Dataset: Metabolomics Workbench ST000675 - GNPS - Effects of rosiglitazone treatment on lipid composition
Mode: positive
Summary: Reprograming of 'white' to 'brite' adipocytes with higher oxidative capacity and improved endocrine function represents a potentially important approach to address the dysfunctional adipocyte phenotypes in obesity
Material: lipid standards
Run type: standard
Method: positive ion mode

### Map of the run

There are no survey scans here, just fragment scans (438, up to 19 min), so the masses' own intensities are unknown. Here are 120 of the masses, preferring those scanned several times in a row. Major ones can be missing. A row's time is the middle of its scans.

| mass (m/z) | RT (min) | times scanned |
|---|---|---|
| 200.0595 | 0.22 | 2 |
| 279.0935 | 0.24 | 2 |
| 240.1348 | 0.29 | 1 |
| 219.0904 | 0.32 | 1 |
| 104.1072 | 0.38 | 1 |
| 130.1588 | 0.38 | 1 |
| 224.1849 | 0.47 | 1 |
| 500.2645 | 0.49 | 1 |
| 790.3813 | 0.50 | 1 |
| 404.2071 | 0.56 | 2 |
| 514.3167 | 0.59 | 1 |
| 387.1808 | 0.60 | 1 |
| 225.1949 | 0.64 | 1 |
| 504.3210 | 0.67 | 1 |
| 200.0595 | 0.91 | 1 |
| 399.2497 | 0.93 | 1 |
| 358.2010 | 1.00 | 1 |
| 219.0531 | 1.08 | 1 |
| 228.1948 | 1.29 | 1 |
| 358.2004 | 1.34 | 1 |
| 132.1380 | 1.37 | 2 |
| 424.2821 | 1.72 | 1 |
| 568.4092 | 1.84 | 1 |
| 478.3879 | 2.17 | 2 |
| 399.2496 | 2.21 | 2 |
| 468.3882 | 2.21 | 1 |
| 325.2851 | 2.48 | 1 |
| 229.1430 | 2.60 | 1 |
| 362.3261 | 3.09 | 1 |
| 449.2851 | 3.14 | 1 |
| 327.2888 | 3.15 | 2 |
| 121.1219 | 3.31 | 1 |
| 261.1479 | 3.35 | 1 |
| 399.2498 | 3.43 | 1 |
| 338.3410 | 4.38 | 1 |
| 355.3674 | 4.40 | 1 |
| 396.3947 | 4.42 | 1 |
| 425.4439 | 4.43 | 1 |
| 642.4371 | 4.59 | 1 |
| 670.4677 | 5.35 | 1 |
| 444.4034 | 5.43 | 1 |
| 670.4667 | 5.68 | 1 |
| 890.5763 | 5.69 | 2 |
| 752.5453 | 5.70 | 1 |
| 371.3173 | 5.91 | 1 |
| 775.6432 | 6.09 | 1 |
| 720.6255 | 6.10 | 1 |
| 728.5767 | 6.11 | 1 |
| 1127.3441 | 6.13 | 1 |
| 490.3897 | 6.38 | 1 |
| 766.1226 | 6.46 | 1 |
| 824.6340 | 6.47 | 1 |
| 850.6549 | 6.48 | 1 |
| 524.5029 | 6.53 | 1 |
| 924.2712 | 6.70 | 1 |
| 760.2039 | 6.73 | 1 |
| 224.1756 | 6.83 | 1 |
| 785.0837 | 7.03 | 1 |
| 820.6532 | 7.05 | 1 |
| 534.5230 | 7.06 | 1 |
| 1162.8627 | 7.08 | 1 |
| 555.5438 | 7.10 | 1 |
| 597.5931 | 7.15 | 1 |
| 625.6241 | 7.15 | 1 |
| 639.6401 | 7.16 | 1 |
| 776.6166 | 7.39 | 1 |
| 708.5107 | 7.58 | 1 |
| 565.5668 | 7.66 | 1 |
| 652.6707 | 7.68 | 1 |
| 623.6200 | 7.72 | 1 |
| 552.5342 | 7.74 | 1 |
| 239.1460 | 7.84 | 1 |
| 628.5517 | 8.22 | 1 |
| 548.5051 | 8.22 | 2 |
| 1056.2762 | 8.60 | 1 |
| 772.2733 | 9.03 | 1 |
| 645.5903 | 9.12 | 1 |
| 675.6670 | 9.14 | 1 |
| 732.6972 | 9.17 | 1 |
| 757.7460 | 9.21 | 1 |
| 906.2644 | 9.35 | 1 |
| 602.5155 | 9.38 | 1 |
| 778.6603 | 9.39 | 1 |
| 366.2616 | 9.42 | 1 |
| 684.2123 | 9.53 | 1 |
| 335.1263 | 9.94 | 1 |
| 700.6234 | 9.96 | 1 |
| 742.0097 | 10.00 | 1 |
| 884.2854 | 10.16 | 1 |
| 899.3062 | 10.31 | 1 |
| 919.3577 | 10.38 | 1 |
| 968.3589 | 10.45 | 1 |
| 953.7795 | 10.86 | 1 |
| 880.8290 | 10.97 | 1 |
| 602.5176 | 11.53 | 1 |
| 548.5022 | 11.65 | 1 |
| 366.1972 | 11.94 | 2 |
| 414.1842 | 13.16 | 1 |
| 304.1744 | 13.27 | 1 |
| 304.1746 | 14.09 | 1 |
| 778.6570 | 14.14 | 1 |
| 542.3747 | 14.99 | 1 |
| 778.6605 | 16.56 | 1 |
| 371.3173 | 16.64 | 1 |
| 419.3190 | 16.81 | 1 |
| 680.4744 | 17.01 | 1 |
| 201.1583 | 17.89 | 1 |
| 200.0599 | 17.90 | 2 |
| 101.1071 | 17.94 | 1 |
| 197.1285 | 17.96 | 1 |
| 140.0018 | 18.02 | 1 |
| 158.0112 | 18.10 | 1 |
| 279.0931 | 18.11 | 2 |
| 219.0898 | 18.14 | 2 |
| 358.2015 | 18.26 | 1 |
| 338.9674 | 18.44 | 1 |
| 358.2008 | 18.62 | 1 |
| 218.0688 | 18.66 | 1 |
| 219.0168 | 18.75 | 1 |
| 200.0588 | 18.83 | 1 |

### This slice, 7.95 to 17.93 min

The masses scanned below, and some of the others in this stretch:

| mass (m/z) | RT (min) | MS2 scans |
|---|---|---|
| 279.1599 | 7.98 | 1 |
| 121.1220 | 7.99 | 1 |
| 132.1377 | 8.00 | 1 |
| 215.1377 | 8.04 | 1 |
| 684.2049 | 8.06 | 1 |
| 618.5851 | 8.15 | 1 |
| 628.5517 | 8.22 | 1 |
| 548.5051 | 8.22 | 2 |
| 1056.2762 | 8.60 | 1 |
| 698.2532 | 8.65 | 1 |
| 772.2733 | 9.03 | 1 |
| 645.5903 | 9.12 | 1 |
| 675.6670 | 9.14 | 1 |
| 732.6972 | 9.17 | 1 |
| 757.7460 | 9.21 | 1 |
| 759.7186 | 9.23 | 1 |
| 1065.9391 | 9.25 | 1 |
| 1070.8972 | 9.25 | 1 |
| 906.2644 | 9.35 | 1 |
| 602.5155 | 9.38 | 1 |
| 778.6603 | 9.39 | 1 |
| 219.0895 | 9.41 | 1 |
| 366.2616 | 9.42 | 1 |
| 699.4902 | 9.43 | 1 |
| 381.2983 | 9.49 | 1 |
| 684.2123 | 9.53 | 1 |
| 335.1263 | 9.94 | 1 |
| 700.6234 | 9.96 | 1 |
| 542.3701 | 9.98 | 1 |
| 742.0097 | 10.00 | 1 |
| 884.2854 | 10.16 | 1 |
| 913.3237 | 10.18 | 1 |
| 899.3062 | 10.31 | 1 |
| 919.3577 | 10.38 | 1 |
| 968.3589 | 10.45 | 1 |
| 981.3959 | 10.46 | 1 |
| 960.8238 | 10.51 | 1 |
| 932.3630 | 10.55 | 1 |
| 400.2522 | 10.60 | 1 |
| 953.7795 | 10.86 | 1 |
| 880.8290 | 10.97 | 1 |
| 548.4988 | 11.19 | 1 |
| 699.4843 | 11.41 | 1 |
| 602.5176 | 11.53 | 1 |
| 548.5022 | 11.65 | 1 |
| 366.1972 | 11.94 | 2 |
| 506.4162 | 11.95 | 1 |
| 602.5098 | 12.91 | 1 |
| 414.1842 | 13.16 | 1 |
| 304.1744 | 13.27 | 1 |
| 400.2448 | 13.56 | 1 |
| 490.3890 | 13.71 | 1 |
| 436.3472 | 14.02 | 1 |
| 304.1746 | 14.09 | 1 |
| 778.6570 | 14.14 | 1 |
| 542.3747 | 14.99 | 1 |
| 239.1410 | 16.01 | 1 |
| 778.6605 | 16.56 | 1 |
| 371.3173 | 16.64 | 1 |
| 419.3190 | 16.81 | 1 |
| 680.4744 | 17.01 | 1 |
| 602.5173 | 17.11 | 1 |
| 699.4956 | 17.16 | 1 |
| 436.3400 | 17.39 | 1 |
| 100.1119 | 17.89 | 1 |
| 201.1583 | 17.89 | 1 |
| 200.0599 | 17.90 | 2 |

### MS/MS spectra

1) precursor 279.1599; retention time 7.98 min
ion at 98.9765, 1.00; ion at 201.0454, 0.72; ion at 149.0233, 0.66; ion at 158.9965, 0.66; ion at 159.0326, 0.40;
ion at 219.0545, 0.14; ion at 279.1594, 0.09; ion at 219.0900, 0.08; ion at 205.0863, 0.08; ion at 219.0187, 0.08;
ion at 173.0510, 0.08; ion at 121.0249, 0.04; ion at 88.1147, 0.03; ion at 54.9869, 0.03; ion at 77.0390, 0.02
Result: Reads as calcium adduct ion (CaC13H28O2Na+). (p = 0.75)

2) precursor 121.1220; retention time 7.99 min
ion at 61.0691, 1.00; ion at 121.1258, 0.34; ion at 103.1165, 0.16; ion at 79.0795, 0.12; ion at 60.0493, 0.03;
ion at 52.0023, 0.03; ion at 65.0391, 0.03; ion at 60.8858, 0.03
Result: Tentative composition C6H17O2+. Much of the strong signal is not assigned to this ion.

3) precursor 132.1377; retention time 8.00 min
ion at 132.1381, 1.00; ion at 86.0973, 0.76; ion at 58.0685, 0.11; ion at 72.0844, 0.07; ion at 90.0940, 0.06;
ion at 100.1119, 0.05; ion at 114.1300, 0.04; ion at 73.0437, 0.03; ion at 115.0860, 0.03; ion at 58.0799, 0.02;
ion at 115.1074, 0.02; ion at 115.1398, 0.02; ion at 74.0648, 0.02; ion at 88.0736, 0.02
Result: C7H18NO+; most likely C7H17NO as [M+H]+. No structure assigned. (p = 0.74). Likely class: Organonitrogen compounds. A better scan would help confirm this.
Ranked candidates for C7H17NO [M+H]+:
- N-methyl-N-propylpropan-1-amine oxide, CCC[N+](C)([O-])CCC (in silico): 0.12
- other: 0.88
Annotated peaks:
- 132.1381 = C7H18NO+ precursor
- 100.1119 = C6H14N+ (CH4O lost)
- 86.0973 = C5H12N+ (C2H6O lost)

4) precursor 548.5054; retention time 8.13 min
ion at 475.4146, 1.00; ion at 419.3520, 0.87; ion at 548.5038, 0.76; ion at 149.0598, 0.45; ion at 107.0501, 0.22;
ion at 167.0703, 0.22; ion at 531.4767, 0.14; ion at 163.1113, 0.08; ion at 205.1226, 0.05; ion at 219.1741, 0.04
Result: [M+NH4]+ of C35H62O3; probably Irganox 1076, CCCCCCCCCCCCCCCCCCOC(=O)CCc1cc(C(C)(C)C)c(O)c(C(C)(C)C)c1 or a near isomer. (p = 0.90). Likely class: Fatty Acyls.
Ranked candidates for C35H62O3 [M+NH4]+:
- Irganox 1076, CCCCCCCCCCCCCCCCCCOC(=O)CCc1cc(C(C)(C)C)c(O)c(C(C)(C)C)c1: 0.41
- other: 0.59
Annotated peaks:
- 548.5038 = C35H66NO3+ precursor
- 531.4767 = C35H63O3+ (NH3 lost)
- 475.4146 = C31H55O3+ (C4H11N lost)
- 419.3520 = C27H47O3+ (C8H19N lost)
- 205.1226 = C13H17O2+
- 167.0703 = C9H11O3+
- 163.1113 = C11H15O+
- 149.0598 = C9H9O2+
- 107.0501 = C7H7O+

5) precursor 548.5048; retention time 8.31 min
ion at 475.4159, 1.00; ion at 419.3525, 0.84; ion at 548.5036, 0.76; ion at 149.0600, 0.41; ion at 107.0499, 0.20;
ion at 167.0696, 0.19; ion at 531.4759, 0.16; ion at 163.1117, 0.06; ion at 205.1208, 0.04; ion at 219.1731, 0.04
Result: Ion formula C35H66NO3+; adduct and structure open. (p = 1.00). Likely class: Fatty Acyls.
Annotated peaks:
- 548.5036 = C35H66NO3+ precursor
- 531.4759 = C35H63O3+ (NH3 lost)
- 475.4159 = C31H55O3+ (C4H11N lost)
- 419.3525 = C27H47O3+ (C8H19N lost)
- 219.1731 = C15H23O+
- 205.1208 = C13H17O2+
- 167.0696 = C9H11O3+
- 163.1117 = C11H15O+
- 149.0600 = C9H9O2+
- 107.0499 = C7H7O+

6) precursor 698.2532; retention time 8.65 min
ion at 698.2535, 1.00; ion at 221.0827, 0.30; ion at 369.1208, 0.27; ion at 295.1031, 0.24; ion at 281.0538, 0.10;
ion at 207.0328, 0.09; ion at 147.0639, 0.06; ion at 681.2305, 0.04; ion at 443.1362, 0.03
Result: Likely siloxane background ion. (p = 0.95)

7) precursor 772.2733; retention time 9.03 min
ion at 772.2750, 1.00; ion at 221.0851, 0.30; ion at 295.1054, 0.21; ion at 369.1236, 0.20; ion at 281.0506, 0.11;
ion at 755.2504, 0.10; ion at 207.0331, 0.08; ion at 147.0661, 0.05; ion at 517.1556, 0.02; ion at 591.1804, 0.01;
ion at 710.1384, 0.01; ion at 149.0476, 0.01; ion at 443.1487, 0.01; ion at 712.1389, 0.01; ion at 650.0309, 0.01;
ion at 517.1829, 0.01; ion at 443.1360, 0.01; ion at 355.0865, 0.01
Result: Likely siloxane background ion. (p = 0.95)

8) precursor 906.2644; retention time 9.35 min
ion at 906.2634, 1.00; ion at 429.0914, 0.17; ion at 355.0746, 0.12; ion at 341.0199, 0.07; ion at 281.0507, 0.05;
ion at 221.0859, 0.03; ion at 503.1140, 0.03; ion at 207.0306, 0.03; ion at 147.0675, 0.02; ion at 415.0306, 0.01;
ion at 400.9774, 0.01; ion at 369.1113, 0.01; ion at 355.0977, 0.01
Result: Likely siloxane background ion. (p = 0.95)

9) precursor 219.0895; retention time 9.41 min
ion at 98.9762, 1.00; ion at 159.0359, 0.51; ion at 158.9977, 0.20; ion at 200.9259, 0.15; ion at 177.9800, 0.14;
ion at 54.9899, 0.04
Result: Likely metal adduct ion. (p = 0.71)

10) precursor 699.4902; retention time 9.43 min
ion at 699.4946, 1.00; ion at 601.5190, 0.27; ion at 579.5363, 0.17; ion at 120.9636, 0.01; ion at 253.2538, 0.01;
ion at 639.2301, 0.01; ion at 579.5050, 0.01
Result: C37H73NaO8P+; most likely C37H73O8P as [M+Na]+. No structure assigned. (p = 0.99). Likely class: Glycerophospholipids.
Annotated peaks:
- 699.4946 = C37H73NaO8P+ precursor
- 601.5190 = C37H70NaO4+ (H3PO4 lost)
- 579.5363 = C35H72NaO4+ (C2HO4P lost)
- 253.2538 = C17H33O+

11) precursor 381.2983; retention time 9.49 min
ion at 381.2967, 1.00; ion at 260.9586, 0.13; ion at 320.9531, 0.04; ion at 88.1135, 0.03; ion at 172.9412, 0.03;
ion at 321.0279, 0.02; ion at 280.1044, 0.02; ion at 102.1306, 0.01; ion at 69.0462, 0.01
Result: Low-mass fragments fit 88.1135 C5H14N+, 69.0462 C3H5N2+.

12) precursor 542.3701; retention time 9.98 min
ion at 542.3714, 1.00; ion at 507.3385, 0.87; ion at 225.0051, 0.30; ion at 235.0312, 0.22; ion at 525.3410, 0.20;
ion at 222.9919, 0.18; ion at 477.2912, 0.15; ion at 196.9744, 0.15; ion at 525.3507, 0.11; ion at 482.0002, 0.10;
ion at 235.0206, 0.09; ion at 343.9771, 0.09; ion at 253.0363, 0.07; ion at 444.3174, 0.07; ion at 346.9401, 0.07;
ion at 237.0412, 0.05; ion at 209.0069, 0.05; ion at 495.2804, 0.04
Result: Ranked ion formulas (unconfirmed): C26H56NO8S+ 0.09. Mass differences fit H2O + NH3 to 507.3385.

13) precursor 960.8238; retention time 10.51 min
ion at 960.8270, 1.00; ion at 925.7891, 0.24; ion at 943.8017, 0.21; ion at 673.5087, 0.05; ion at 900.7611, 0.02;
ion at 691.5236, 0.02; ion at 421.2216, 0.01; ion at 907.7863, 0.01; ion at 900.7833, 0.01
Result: Mass differences fit NH3 to 943.8017, H2O + NH3 to 925.7891.

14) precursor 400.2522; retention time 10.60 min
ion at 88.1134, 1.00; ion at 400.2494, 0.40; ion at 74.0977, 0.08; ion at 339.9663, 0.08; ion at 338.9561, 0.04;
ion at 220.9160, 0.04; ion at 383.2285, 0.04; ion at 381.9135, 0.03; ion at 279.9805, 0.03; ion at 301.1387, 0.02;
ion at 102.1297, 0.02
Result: Ranked ion formulas (unconfirmed): C21H38NO4S+ 0.49. Low-mass fragments fit 88.1134 C5H14N+, 74.0977 C4H12N+.

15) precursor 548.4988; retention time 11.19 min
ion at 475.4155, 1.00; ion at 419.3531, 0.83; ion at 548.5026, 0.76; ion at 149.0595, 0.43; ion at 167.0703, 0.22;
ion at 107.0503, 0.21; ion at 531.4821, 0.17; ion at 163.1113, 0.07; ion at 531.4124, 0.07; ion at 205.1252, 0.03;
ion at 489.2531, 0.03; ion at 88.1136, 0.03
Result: [M+NH4]+ of C35H62O3; probably Irganox 1076, CCCCCCCCCCCCCCCCCCOC(=O)CCc1cc(C(C)(C)C)c(O)c(C(C)(C)C)c1 or a near isomer. (p = 0.87). Likely class: Fatty Acyls.
Ranked candidates for C35H62O3 [M+NH4]+:
- Irganox 1076, CCCCCCCCCCCCCCCCCCOC(=O)CCc1cc(C(C)(C)C)c(O)c(C(C)(C)C)c1: 0.39
- octadecyl 3-(2,3-ditert-butyl-4-hydroxyphenyl)propanoate, CCCCCCCCCCCCCCCCCCOC(=O)CCc1ccc(O)c(C(C)(C)C)c1C(C)(C)C: 0.03
- other: 0.58
Annotated peaks:
- 548.5026 = C35H66NO3+ precursor
- 531.4821 = C35H63O3+ (NH3 lost)
- 475.4155 = C31H55O3+ (C4H11N lost)
- 419.3531 = C27H47O3+ (C8H19N lost)
- 167.0703 = C9H11O3+
- 163.1113 = C11H15O+
- 149.0595 = C9H9O2+
- 107.0503 = C7H7O+

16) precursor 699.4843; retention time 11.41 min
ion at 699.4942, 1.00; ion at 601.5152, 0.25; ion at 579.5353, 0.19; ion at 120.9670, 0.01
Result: C37H73NaO8P+; most likely C37H73O8P as [M+Na]+. No structure assigned. (p = 0.99). Likely class: Glycerophospholipids.
Annotated peaks:
- 699.4942 = C37H73NaO8P+ precursor
- 601.5152 = C37H70NaO4+ (H3PO4 lost)
- 579.5353 = C35H72NaO4+ (C2HO4P lost)

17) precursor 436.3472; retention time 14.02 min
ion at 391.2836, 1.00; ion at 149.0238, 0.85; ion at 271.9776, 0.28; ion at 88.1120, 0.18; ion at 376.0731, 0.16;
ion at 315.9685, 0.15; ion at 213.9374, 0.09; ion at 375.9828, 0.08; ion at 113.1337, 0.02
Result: Ion formula C26H46NO4+; adduct and structure open. (p = 0.95).
Ranked candidates for C26H42O4 [M+NH4]+:
- Diisononyl phthalate, CC(C)CCCCCCOC(=O)c1ccccc1C(=O)OCCCCCCC(C)C: 0.17
- Octyl decyl phthalate, CCCCCCCCCCOC(=O)c1ccccc1C(=O)OCCCCCCCC: 0.03
- other: 0.80
Annotated peaks:
- 391.2836 = C24H39O4+ (C2H7N lost)
- 149.0238 = C8H5O3+

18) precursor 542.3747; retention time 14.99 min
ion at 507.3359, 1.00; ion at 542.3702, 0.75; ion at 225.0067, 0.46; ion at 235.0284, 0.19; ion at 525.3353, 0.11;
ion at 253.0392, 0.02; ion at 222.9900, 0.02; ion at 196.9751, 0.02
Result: Ranked ion formulas (unconfirmed): C26H58NO6P2+ 0.08. Mass differences fit H2O + NH3 to 507.3359.

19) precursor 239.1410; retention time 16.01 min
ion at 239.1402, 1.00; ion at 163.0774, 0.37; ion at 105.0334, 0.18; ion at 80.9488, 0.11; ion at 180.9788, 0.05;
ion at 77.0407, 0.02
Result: Ranked ion formulas (unconfirmed): C9H23N2O3S+ 0.11.

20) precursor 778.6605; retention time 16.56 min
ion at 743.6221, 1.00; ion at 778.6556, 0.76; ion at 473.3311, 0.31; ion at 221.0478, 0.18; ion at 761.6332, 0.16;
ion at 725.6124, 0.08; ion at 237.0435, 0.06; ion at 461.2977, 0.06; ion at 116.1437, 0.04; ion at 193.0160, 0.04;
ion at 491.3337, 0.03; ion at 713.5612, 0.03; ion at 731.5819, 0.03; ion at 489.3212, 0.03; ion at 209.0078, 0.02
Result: Mass differences fit NH3 to 761.6332, H2O + NH3 to 743.6221.

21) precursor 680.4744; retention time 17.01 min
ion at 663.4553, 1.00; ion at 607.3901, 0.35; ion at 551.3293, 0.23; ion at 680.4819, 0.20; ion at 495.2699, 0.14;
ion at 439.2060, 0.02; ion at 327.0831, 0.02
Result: Likely Tris(2,4-di-tert-butylphenyl)phosphate, CC(C)(C)c1ccc(OP(=O)(Oc2ccc(C(C)(C)C)cc2C(C)(C)C)Oc2ccc(C(C)(C)C)cc2C(C)(C)C)c(C(C)(C)C)c1 (C42H63O4P, [M+NH4]+). (p = 0.73). Likely class: Organic phosphoric acids and derivatives.
Ranked candidates for C42H63O4P [M+NH4]+:
- Tris(2,4-di-tert-butylphenyl)phosphate, CC(C)(C)c1ccc(OP(=O)(Oc2ccc(C(C)(C)C)cc2C(C)(C)C)Oc2ccc(C(C)(C)C)cc2C(C)(C)C)c(C(C)(C)C)c1: 0.73
- tris(3,5-ditert-butylphenyl) phosphate, CC(C)(C)c1cc(OP(=O)(Oc2cc(C(C)(C)C)cc(C(C)(C)C)c2)Oc2cc(C(C)(C)C)cc(C(C)(C)C)c2)cc(C(C)(C)C)c1: 0.04
- other: 0.23
Annotated peaks:
- 680.4819 = C42H67NO4P+ precursor
- 663.4553 = C42H64O4P+ (NH3 lost)
- 607.3901 = C38H56O4P+ (C4H11N lost)
- 551.3293 = C34H48O4P+ (C8H19N lost)
- 495.2699 = C30H40O4P+ (C12H27N lost)

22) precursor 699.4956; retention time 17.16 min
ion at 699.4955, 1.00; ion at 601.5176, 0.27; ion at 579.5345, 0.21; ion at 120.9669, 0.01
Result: C37H73NaO8P+; most likely C37H73O8P as [M+Na]+. No structure assigned. (p = 0.99).
Annotated peaks:
- 699.4955 = C37H73NaO8P+ precursor
- 601.5176 = C37H70NaO4+ (H3PO4 lost)
- 579.5345 = C35H72NaO4+ (C2HO4P lost)

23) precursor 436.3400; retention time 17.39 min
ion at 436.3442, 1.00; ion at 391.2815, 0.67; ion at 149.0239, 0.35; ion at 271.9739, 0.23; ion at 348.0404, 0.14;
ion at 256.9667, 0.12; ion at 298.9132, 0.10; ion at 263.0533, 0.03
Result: Tentative composition C26H46NO4+. Another ion of the same compound would help confirm this. (p = 0.54).
Annotated peaks:
- 436.3442 = C26H46NO4+ precursor
- 391.2815 = C24H39O4+ (C2H7N lost)
- 149.0239 = C8H5O3+

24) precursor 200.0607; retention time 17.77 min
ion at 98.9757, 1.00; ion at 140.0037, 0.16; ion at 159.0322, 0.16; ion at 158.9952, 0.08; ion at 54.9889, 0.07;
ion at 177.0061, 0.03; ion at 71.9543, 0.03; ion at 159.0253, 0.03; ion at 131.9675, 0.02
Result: Reads as calcium adduct ion (CaC7H14NO3+). (p = 0.58)

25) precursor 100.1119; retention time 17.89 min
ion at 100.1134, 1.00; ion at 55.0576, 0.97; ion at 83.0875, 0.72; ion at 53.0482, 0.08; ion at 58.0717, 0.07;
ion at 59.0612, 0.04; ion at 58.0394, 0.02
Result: Ion formula C6H14N+; adduct and structure open.

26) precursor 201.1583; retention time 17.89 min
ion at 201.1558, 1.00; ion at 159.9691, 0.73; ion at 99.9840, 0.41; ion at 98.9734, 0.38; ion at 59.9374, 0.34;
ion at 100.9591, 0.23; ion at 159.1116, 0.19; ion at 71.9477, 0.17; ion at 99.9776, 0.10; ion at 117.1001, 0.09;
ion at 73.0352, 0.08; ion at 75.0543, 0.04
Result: Mass differences fit C3H6 to 159.1116. Low-mass fragments fit 75.0543 C2H7N2O+.

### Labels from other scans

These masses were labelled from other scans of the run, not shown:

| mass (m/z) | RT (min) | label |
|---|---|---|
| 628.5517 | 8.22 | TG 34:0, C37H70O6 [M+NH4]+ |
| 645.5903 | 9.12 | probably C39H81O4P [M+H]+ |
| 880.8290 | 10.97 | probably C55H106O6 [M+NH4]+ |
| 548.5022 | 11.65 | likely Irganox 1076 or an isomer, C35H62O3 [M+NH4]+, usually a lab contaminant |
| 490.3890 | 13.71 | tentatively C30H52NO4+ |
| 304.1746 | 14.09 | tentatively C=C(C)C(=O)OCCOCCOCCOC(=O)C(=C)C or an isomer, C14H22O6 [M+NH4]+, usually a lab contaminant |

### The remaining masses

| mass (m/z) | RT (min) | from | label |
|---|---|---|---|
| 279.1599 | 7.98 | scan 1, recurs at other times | probably a calcium adduct ion (perhaps background, or a peak's tail) |
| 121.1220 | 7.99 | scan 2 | tentatively C6H17O2+ (the spectrum may be mixed) |
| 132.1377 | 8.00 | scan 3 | probably C7H17NO [M+H]+ |
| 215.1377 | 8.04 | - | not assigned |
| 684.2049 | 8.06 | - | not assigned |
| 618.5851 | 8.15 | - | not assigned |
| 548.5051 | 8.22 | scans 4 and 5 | likely Irganox 1076 or an isomer, C35H62O3 [M+NH4]+, usually a lab contaminant |
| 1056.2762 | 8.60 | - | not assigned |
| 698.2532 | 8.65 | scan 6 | probably a siloxane background ion |
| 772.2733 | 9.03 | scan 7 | probably a siloxane background ion |
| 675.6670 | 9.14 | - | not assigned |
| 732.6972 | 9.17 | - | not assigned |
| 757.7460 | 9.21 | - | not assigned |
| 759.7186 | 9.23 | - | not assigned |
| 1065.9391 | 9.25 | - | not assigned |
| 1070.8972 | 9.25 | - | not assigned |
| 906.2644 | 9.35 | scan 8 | probably a siloxane background ion |
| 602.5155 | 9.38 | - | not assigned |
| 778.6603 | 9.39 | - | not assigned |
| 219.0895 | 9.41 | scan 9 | probably a metal adduct ion |
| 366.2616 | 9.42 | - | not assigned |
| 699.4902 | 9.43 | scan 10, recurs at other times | probably C37H73O8P [M+Na]+ (perhaps background, or a peak's tail) |
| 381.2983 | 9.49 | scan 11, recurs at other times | not assigned (perhaps background, or a peak's tail) |
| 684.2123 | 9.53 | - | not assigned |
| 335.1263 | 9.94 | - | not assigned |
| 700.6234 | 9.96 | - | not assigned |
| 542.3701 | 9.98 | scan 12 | not assigned |
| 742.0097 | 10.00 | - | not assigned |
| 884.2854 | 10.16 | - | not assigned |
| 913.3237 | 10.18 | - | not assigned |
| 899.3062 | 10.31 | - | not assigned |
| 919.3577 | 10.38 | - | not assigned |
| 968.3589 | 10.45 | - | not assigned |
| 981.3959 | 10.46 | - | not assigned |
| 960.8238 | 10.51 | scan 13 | not assigned |
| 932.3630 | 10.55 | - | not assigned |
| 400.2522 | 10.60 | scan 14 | not assigned |
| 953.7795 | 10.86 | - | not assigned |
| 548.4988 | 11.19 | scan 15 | likely Irganox 1076 or an isomer, C35H62O3 [M+NH4]+, usually a lab contaminant |
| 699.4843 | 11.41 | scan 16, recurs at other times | probably C37H73O8P [M+Na]+ (perhaps background, or a peak's tail) |
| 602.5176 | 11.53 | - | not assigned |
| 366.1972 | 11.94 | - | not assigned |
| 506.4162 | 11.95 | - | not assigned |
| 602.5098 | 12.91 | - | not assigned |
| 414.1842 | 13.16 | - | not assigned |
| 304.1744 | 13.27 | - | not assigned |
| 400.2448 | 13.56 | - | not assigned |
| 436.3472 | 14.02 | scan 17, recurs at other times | C26H46NO4+ (perhaps background, or a peak's tail) |
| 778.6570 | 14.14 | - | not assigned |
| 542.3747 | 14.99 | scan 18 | not assigned |
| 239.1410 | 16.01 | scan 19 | not assigned |
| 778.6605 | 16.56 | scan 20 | not assigned |
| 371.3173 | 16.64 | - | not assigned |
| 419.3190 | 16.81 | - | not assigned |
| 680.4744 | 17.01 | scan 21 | likely Tris(2,4-di-tert-butylphenyl)phosphate, C42H63O4P [M+NH4]+, usually a lab contaminant |
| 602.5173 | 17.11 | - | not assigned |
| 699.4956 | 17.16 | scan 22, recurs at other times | probably C37H73O8P [M+Na]+ (perhaps background, or a peak's tail) |
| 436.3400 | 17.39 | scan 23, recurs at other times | tentatively C26H46NO4+ (perhaps background, or a peak's tail) |
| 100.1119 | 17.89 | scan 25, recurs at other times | probably C6H14N+ (perhaps background, or a peak's tail) |
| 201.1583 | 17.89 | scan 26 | not assigned |
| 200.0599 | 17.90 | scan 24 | probably a calcium adduct ion |